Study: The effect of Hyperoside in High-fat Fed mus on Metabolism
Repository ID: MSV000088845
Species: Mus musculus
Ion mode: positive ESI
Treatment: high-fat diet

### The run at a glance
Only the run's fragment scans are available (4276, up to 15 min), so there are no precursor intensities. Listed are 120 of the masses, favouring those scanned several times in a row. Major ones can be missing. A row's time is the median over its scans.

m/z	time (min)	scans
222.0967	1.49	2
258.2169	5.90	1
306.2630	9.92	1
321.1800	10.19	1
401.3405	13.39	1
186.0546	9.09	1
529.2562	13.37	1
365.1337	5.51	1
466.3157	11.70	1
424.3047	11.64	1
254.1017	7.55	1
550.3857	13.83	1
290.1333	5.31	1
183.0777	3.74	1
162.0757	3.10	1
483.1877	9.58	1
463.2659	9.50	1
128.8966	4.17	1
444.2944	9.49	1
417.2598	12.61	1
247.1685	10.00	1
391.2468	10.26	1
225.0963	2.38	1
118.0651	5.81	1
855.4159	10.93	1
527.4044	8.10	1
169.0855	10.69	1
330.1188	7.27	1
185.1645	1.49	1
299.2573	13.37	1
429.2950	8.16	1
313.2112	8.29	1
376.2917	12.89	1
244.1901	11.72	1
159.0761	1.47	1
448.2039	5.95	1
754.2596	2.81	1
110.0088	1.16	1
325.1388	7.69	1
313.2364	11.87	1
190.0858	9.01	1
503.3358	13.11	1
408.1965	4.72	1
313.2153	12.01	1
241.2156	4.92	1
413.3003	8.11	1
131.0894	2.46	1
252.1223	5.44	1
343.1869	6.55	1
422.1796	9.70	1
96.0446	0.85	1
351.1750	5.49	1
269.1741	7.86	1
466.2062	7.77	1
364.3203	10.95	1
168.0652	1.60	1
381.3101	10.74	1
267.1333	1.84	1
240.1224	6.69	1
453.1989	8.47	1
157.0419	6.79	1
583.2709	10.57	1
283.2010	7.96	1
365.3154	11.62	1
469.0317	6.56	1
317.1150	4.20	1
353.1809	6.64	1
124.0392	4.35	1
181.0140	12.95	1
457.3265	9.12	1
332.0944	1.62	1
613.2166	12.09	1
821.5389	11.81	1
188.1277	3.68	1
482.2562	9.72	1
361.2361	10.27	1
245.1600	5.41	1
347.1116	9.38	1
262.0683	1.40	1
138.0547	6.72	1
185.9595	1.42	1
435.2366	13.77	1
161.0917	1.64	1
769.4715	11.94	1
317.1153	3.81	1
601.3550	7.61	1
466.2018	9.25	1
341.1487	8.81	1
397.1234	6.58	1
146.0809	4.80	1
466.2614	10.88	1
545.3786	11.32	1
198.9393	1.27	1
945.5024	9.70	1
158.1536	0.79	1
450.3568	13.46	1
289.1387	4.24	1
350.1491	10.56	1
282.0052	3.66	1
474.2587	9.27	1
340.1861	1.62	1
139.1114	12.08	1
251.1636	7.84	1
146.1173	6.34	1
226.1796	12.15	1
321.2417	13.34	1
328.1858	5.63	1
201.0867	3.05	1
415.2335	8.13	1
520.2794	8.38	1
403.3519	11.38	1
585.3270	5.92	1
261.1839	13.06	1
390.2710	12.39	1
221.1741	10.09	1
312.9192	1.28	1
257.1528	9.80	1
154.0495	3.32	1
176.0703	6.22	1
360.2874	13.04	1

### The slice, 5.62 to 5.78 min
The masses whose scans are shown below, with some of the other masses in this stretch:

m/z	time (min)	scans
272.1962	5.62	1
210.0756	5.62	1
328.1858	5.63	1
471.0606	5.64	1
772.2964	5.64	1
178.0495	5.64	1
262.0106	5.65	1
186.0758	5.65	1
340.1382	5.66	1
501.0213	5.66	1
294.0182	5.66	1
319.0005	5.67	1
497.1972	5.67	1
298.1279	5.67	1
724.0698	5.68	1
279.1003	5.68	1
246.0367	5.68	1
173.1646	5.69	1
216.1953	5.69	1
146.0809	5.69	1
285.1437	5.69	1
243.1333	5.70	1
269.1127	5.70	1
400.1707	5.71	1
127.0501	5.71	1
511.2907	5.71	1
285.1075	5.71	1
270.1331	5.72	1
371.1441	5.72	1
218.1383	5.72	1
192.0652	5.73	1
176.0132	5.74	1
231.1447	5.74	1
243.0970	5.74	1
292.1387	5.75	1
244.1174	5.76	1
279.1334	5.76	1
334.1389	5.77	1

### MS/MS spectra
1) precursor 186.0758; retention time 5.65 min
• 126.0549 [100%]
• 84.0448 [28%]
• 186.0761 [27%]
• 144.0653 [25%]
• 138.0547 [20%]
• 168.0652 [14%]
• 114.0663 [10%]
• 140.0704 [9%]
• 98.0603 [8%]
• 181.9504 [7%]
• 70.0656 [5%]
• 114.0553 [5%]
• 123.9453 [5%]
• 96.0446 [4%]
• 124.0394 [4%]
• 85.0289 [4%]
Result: Composition C8H12NO4+; not identified further. Estimated probability 1.00.
Assigned peaks:
186.0761 = precursor
168.0652 = C8H10NO3+
144.0653 = C6H10NO3+
140.0704 = C7H10NO2+
138.0547 = C7H8NO2+
126.0549 = C6H8NO2+
124.0394 = C6H6NO2+
114.0553 = C5H8NO2+
98.0603 = C5H8NO+
96.0446 = C5H6NO+
85.0289 = C4H5O2+
84.0448 = C4H6NO+
70.0656 = C4H8N+

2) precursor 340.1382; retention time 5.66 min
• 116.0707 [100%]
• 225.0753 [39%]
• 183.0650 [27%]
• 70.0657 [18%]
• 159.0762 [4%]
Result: Composition C16H22NO7+; not identified further. Estimated probability 0.98. Class: Phenylpropanoic acids.
Assigned peaks:
225.0753 = C11H13O5+
183.0650 = C9H11O4+
116.0707 = C5H10NO2+
70.0657 = C4H8N+

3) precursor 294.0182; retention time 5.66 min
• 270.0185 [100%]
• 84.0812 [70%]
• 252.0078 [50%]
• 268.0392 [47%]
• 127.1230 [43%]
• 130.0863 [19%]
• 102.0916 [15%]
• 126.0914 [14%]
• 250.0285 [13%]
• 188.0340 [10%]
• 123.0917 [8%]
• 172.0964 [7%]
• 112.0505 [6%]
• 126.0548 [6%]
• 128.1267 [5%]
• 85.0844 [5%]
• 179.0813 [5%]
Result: Precursor loses C2H2O to 252.0078, CO2 to 250.0285. Small ions: 84.0812 C5H10N+. No formula scored well. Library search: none.

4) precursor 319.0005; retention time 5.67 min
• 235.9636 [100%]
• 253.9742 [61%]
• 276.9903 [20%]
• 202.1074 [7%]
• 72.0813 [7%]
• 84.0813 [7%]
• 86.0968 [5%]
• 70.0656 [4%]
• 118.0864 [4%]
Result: Reads as inorganic or metal-containing ion. Estimated probability 0.80.

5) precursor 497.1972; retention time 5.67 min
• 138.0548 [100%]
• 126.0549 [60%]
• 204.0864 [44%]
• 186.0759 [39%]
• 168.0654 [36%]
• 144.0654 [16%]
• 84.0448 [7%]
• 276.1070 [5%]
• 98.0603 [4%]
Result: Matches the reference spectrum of (NAG)(NAM)-None. Formula C19H32N2O13, ion [M+H]+, structure CC(=O)NC1C(OC2C(CO)OC(O)C(NC(C)=O)C2OC(C)C(=O)O)OC(CO)C(O)C1O. Compound class: Organooxygen compounds.
Assigned peaks:
276.1070 = C11H18NO7+ from *C1C(CO)OC(O)C(NC(C)=O)C1OC(C)C(=O)O
204.0864 = C8H14NO5+ HexNAc oxonium
186.0759 = C8H12NO4+
168.0654 = C8H10NO3+
144.0654 = C6H10NO3+
138.0548 = C7H8NO2+
126.0549 = C6H8NO2+
98.0603 = C5H8NO+
84.0448 = C4H6NO+

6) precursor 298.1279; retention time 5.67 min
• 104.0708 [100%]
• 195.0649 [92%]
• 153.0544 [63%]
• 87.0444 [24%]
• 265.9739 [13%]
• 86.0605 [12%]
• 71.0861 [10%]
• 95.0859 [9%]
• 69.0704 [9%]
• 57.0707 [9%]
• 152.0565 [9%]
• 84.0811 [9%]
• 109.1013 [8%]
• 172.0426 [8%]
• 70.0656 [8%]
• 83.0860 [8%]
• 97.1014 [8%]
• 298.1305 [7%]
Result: Best ion formula, uncertain: C14H20NO6+. This spectrum alone may not be enough to confirm it. Estimated probability 0.67.
Assigned peaks:
298.1305 = precursor
195.0649 = C10H11O4+
153.0544 = C8H9O3+
109.1013 = C8H13+
104.0708 = C4H10NO2+
97.1014 = C7H13+
95.0859 = C7H11+
87.0444 = C4H7O2+
86.0605 = C4H8NO+
84.0811 = C5H10N+
83.0860 = C6H11+
71.0861 = C5H11+
70.0656 = C4H8N+
69.0704 = C5H9+
57.0707 = C4H9+
Candidates for C14H19NO6 [M+H]+, with the chance of each:
O=C(O)C(Cc1ccccc1)NCC1(O)OCC(O)C1O: 0.10
O=C(O)C(Cc1ccccc1)NCC(=O)C(O)C(O)CO: 0.08
other: 0.82

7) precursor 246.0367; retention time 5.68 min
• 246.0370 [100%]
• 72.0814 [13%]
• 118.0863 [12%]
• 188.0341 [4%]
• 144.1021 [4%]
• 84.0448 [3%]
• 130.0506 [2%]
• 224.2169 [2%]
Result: Composition C10H9NNaO5+; not identified further. This ion alone may not settle the call.

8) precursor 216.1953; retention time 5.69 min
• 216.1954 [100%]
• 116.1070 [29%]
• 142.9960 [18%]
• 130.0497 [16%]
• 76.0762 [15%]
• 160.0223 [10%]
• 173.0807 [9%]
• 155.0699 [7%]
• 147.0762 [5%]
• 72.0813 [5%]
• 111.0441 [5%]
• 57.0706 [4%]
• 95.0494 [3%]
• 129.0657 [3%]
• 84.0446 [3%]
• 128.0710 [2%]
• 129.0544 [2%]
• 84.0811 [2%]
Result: Ion C12H26NO2+, likely [M+H]+ of C12H25NO2; structure open.

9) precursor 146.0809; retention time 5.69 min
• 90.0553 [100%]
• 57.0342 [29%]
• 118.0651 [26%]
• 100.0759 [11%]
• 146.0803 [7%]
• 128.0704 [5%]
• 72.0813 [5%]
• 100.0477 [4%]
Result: [M+H]+ of C6H11NO3, probably N-Propionylalanine, CCC(=O)NC(C)C(=O)O. Estimated probability 0.81.
Assigned peaks:
146.0803 = precursor
128.0704 = C6H10NO2+
100.0759 = C5H10NO+
90.0553 = C3H8NO2+
72.0813 = C4H10N+
57.0342 = C3H5O+
Candidates for C6H11NO3 [M+H]+, with the chance of each:
N-Propionylalanine, CCC(=O)NC(C)C(=O)O: 0.81
other: 0.19

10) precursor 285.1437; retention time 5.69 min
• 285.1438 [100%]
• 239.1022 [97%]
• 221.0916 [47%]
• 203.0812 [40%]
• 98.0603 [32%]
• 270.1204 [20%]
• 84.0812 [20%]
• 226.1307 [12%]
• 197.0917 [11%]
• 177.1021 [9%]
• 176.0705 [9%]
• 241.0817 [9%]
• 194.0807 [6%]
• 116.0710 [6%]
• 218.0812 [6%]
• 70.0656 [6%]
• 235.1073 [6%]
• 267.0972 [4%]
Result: Composition C13H21N2O5+; not identified further. Estimated probability 0.98.
Assigned peaks:
285.1438 = precursor
270.1204 = C12H18N2O5+•
241.0817 = C10H13N2O5+
239.1022 = C11H15N2O4+
235.1073 = C12H15N2O3+
226.1307 = C11H18N2O3+•
221.0916 = C11H13N2O3+
218.0812 = C12H12NO3+
203.0812 = C11H11N2O2+
197.0917 = C9H13N2O3+
194.0807 = C10H12NO3+
177.1021 = C10H13N2O+
176.0705 = C10H10NO2+
116.0710 = C5H10NO2+
98.0603 = C5H8NO+
84.0812 = C5H10N+
70.0656 = C4H8N+

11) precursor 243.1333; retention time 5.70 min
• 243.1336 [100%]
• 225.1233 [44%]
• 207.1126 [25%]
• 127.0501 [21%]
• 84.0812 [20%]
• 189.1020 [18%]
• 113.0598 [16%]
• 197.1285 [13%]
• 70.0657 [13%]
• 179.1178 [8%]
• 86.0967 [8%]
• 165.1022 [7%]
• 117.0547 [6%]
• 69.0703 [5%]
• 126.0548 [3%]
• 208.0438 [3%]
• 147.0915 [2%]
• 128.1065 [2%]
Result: Ion C11H19N2O4+, likely [M+H]+ of C11H18N2O4; structure open. Estimated probability 0.70.
Assigned peaks:
243.1336 = precursor
225.1233 = C11H17N2O3+
207.1126 = C11H15N2O2+
197.1285 = C10H17N2O2+
189.1020 = C11H13N2O+
179.1178 = C10H15N2O+
165.1022 = C9H13N2O+
147.0915 = C9H11N2+
128.1065 = C7H14NO+
127.0501 = C5H7N2O2+
126.0548 = C6H8NO2+
117.0547 = C5H9O3+
113.0598 = C6H9O2+
86.0967 = C5H12N+
84.0812 = C5H10N+
70.0657 = C4H8N+
69.0703 = C5H9+

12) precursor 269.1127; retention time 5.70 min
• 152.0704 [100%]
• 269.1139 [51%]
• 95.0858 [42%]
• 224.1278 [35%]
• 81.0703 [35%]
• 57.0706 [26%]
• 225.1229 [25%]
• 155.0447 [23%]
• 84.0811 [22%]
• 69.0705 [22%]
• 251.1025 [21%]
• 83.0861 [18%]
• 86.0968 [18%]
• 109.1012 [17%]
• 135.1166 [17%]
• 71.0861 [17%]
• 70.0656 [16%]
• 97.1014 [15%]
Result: Best ion formula, uncertain: C12H17N2O5+. This spectrum alone may not be enough to confirm it. Estimated probability 0.74.
Assigned peaks:
269.1139 = precursor
251.1025 = C12H15N2O4+
225.1229 = C11H17N2O3+
155.0447 = C6H7N2O3+
152.0704 = C8H10NO2+
135.1166 = C10H15+
109.1012 = C8H13+
97.1014 = C7H13+
95.0858 = C7H11+
86.0968 = C5H12N+
84.0811 = C5H10N+
83.0861 = C6H11+
81.0703 = C6H9+
71.0861 = C5H11+
70.0656 = C4H8N+
69.0705 = C5H9+
57.0706 = C4H9+
Candidates for C12H16N2O5 [M+H]+, with the chance of each:
COC(=O)C(NC(=O)c1cccc(N)c1O)C(C)O (in silico): 0.13
other: 0.87

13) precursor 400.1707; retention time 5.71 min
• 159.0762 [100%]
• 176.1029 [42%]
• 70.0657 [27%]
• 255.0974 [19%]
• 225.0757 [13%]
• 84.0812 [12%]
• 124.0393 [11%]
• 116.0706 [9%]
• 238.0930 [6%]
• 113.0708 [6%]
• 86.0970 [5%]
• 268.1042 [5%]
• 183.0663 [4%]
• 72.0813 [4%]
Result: Small ions: 159.0762 C6H11N2O3+, 124.0393 C6H6NO2+, 116.0706 C5H10NO2+, 113.0708 C5H9N2O+, 84.0812 C5H10N+. Ranked ion formulas (unconfirmed): C17H26N3O8+ 0.42. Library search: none.

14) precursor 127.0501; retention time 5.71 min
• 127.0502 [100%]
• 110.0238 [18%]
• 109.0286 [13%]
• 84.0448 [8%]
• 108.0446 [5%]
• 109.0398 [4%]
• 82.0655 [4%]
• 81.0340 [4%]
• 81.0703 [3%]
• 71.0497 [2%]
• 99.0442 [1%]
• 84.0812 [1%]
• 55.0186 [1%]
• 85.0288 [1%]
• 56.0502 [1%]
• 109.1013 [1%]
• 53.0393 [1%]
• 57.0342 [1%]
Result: [M+H]+ of C5H6N2O2, probably Thymine, Cc1cnc(O)nc1O. Estimated probability 0.86. Class: Diazines.
Assigned peaks:
127.0502 = precursor
110.0238 = C5H4NO2+
109.0398 = C5H5N2O+
85.0288 = C4H5O2+
84.0448 = C4H6NO+
71.0497 = C4H7O+
57.0342 = C3H5O+
56.0502 = C3H6N+
55.0186 = C3H3O+
53.0393 = C4H5+
Candidates for C5H6N2O2 [M+H]+, with the chance of each:
Thymine, Cc1cnc(O)nc1O: 0.86
other: 0.14

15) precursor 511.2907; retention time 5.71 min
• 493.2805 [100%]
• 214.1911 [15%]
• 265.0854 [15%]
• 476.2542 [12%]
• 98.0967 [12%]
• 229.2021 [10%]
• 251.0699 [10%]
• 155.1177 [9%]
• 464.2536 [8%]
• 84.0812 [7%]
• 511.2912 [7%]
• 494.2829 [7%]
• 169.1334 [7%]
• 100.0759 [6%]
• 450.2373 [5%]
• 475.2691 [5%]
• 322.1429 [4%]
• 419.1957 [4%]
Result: Ion C28H39N4O5+, likely [M+H]+ of C28H38N4O5; structure open. Estimated probability 0.95.
Assigned peaks:
511.2912 = precursor
493.2805 = C28H37N4O4+
476.2542 = C28H34N3O4+
475.2691 = C28H35N4O3+
464.2536 = C27H34N3O4+
450.2373 = C26H32N3O4+
419.1957 = C25H27N2O4+
322.1429 = C20H20NO3+
265.0854 = C17H13O3+
251.0699 = C16H11O3+
229.2021 = C11H25N4O+
214.1911 = C11H24N3O+
169.1334 = C9H17N2O+
155.1177 = C8H15N2O+
100.0759 = C5H10NO+
98.0967 = C6H12N+
84.0812 = C5H10N+

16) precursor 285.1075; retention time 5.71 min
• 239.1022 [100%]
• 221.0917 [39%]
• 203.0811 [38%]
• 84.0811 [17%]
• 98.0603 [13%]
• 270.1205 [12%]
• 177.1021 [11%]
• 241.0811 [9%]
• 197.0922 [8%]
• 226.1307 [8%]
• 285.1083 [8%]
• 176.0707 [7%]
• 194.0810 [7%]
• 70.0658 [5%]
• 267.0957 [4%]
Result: Ion C12H17N2O6+, likely [M+H]+ of C12H16N2O6; structure open. Estimated probability 0.89.
Assigned peaks:
285.1083 = precursor
241.0811 = C10H13N2O5+
239.1022 = C11H15N2O4+
221.0917 = C11H13N2O3+
203.0811 = C11H11N2O2+
197.0922 = C9H13N2O3+
194.0810 = C10H12NO3+
177.1021 = C10H13N2O+
176.0707 = C10H10NO2+
98.0603 = C5H8NO+
84.0811 = C5H10N+
70.0658 = C4H8N+

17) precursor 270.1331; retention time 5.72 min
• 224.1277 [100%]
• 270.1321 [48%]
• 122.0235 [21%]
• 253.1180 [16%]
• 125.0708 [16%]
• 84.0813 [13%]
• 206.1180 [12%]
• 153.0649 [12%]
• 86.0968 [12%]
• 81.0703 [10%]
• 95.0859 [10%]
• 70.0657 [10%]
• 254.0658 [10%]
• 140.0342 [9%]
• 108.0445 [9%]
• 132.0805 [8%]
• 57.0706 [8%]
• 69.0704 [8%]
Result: Likely O=C(O)C(Cc1ccccc1)NCC(O)C(O)CO or a close isomer (C13H19NO5, [M+H]+). Estimated probability 0.73.
Assigned peaks:
270.1321 = precursor
224.1277 = C12H18NO3+
206.1180 = C12H16NO2+
140.0342 = C6H6NO3+
132.0805 = C9H10N+
122.0235 = C6H4NO2+
108.0445 = C6H6NO+
95.0859 = C7H11+
86.0968 = C5H12N+
84.0813 = C5H10N+
81.0703 = C6H9+
70.0657 = C4H8N+
69.0704 = C5H9+
57.0706 = C4H9+
Candidates for C13H19NO5 [M+H]+, with the chance of each:
O=C(O)C(Cc1ccccc1)NCC(O)C(O)CO: 0.44
CC(C)C(NCC(O)c1ccc(O)c(O)c1)C(=O)O (in silico): 0.04
other: 0.52

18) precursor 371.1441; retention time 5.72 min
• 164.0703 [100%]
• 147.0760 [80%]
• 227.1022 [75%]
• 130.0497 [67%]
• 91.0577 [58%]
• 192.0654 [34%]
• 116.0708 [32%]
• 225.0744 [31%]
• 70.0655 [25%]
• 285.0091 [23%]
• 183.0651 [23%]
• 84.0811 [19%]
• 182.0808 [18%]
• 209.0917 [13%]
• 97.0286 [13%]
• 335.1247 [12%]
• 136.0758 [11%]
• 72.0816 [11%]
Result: Best ion formula, uncertain: C16H23N2O8+. Estimated probability 0.80.
Assigned peaks:
335.1247 = C16H19N2O6+
227.1022 = C10H15N2O4+
209.0917 = C10H13N2O3+
192.0654 = C10H10NO3+
183.0651 = C9H11O4+
182.0808 = C9H12NO3+
164.0703 = C9H10NO2+
147.0760 = C5H11N2O3+
136.0758 = C8H10NO+
130.0497 = C5H8NO3+
116.0708 = C5H10NO2+
97.0286 = C5H5O2+
84.0811 = C5H10N+
72.0816 = C4H10N+
70.0655 = C4H8N+

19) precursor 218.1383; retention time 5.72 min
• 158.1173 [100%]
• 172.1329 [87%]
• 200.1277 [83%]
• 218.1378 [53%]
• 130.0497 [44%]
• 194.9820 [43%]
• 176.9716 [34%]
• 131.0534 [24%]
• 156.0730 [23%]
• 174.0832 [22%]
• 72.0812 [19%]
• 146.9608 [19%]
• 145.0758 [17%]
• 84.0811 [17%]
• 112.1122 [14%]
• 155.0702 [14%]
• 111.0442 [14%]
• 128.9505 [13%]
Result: Composition C10H20NO4+; not identified further. Estimated probability 0.99. Class: Carboxylic acids and derivatives.
Assigned peaks:
218.1378 = precursor
200.1277 = C10H18NO3+
172.1329 = C9H18NO2+
158.1173 = C8H16NO2+
155.0702 = C8H11O3+
130.0497 = C5H8NO3+
112.1122 = C7H14N+
111.0442 = C6H7O2+
84.0811 = C5H10N+
72.0812 = C4H10N+

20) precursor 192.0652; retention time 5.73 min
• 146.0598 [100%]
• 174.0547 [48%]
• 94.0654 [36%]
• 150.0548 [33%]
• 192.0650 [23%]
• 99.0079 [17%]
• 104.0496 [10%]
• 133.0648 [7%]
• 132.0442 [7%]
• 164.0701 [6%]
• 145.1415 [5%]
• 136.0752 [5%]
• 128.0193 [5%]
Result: Composition C10H10NO3+; not identified further. Estimated probability 1.00.
Assigned peaks:
192.0650 = precursor
174.0547 = C10H8NO2+
164.0701 = C9H10NO2+
150.0548 = C8H8NO2+
146.0598 = C9H8NO+
136.0752 = C8H10NO+
133.0648 = C9H9O+
132.0442 = C8H6NO+
104.0496 = C7H6N+
99.0079 = C4H3O3+
94.0654 = C6H8N+

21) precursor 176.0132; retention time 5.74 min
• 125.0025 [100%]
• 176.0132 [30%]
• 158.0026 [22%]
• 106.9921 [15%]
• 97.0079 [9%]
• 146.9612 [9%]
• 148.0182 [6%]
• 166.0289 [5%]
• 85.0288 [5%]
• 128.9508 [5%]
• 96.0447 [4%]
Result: Precursor loses H2O to 158.0026. Small ions: 85.0288 C4H5O2+. No formula scored well. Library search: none.

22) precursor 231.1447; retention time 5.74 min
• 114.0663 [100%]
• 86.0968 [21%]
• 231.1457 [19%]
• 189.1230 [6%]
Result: Ion C9H19N4O3+, likely [M+H]+ of C9H18N4O3; structure open. Estimated probability 0.96.
Assigned peaks:
231.1457 = precursor
189.1230 = C8H17N2O3+
114.0663 = C4H8N3O+
86.0968 = C5H12N+

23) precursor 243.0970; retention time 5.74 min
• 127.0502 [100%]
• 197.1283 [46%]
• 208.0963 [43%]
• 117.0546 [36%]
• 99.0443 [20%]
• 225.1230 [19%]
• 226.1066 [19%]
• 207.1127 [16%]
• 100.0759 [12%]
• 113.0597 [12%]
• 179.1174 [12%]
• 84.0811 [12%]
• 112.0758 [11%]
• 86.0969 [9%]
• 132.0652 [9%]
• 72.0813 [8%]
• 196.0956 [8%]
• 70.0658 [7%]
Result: Tentatively Thymidine, Cc1cn(C2CC(O)C(CO)O2)c(=O)[nH]c1=O (C10H14N2O5, [M+H]+). Estimated probability 0.61.
Assigned peaks:
132.0652 = C5H10NO3+
127.0502 = C5H7N2O2+
117.0546 = C5H9O3+
113.0597 = C6H9O2+
112.0758 = C6H10NO+
100.0759 = C5H10NO+
99.0443 = C5H7O2+
86.0969 = C5H12N+
84.0811 = C5H10N+
72.0813 = C4H10N+
70.0658 = C4H8N+
Candidates for C10H14N2O5 [M+H]+, with the chance of each:
Thymidine, Cc1cn(C2CC(O)C(CO)O2)c(=O)[nH]c1=O: 0.61
CC=C1C(=O)NC(=O)N1C1CC(O)C(CO)O1: 0.12
Cc1cc([N+](=O)[O-])n(C2CC(O)C(CO)O2)c1: 0.03
other: 0.24

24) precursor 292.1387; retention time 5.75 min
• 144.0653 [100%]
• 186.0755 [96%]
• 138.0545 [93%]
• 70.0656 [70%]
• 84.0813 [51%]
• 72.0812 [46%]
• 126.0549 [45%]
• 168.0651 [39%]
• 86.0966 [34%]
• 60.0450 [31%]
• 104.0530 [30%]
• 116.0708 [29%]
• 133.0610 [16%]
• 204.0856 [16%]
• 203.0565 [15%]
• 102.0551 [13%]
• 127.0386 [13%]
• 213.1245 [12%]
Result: Ion C12H22NO7+, likely [M+H]+ of C12H21NO7; structure open. Estimated probability 0.94. Class: Organooxygen compounds.
Assigned peaks:
186.0755 = C8H12NO4+
144.0653 = C6H10NO3+
138.0545 = C7H8NO2+
127.0386 = C6H7O3+
126.0549 = C6H8NO2+
116.0708 = C5H10NO2+
102.0551 = C4H8NO2+
86.0966 = C5H12N+
84.0813 = C5H10N+
72.0812 = C4H10N+
70.0656 = C4H8N+
60.0450 = C2H6NO+
Candidates for C12H21NO7 [M+H]+, with the chance of each:
CCCC(=O)N(C(C)=O)C1C(O)OC(CO)C(O)C1O (in silico): 0.14
CC(=O)NC1C(OCC=CCO)OC(CO)C(O)C1O: 0.11
other: 0.75

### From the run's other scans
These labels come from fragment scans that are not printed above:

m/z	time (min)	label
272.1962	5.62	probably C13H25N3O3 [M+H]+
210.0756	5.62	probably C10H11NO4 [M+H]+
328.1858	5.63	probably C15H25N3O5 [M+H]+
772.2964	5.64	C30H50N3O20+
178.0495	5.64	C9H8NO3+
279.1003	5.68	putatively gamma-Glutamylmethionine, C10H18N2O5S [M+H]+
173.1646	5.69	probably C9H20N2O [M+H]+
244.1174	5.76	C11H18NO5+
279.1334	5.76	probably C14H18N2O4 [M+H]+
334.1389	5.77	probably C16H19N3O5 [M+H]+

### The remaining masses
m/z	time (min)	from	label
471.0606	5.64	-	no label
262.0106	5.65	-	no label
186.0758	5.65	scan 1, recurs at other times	C8H12NO4+ (perhaps background, or a peak's tail)
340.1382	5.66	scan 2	C16H22NO7+
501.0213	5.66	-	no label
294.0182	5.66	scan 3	no label
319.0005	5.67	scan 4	probably an inorganic or metal-containing ion
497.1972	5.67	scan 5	putatively (NAG)(NAM)-None, C19H32N2O13 [M+H]+
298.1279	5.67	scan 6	tentatively C14H20NO6+
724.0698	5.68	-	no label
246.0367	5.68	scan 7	probably C10H9NNaO5+
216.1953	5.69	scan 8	probably C12H25NO2 [M+H]+
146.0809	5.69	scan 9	likely N-Propionylalanine, C6H11NO3 [M+H]+
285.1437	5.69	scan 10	C13H21N2O5+
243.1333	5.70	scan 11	probably C11H18N2O4 [M+H]+
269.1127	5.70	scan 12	tentatively C12H17N2O5+
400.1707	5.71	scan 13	no label
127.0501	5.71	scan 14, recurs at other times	likely Thymine, C5H6N2O2 [M+H]+ (perhaps background, or a peak's tail)
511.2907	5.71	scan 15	probably C28H38N4O5 [M+H]+
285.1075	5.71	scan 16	probably C12H16N2O6 [M+H]+
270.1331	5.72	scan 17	likely O=C(O)C(Cc1ccccc1)NCC(O)C(O)CO or an isomer, C13H19NO5 [M+H]+
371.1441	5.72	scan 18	tentatively C16H23N2O8+
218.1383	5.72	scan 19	C10H20NO4+
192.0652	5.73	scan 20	C10H10NO3+
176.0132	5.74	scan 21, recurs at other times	no label (perhaps background, or a peak's tail)
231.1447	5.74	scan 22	probably C9H18N4O3 [M+H]+
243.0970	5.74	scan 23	tentatively Thymidine, C10H14N2O5 [M+H]+
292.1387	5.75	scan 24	probably C12H21NO7 [M+H]+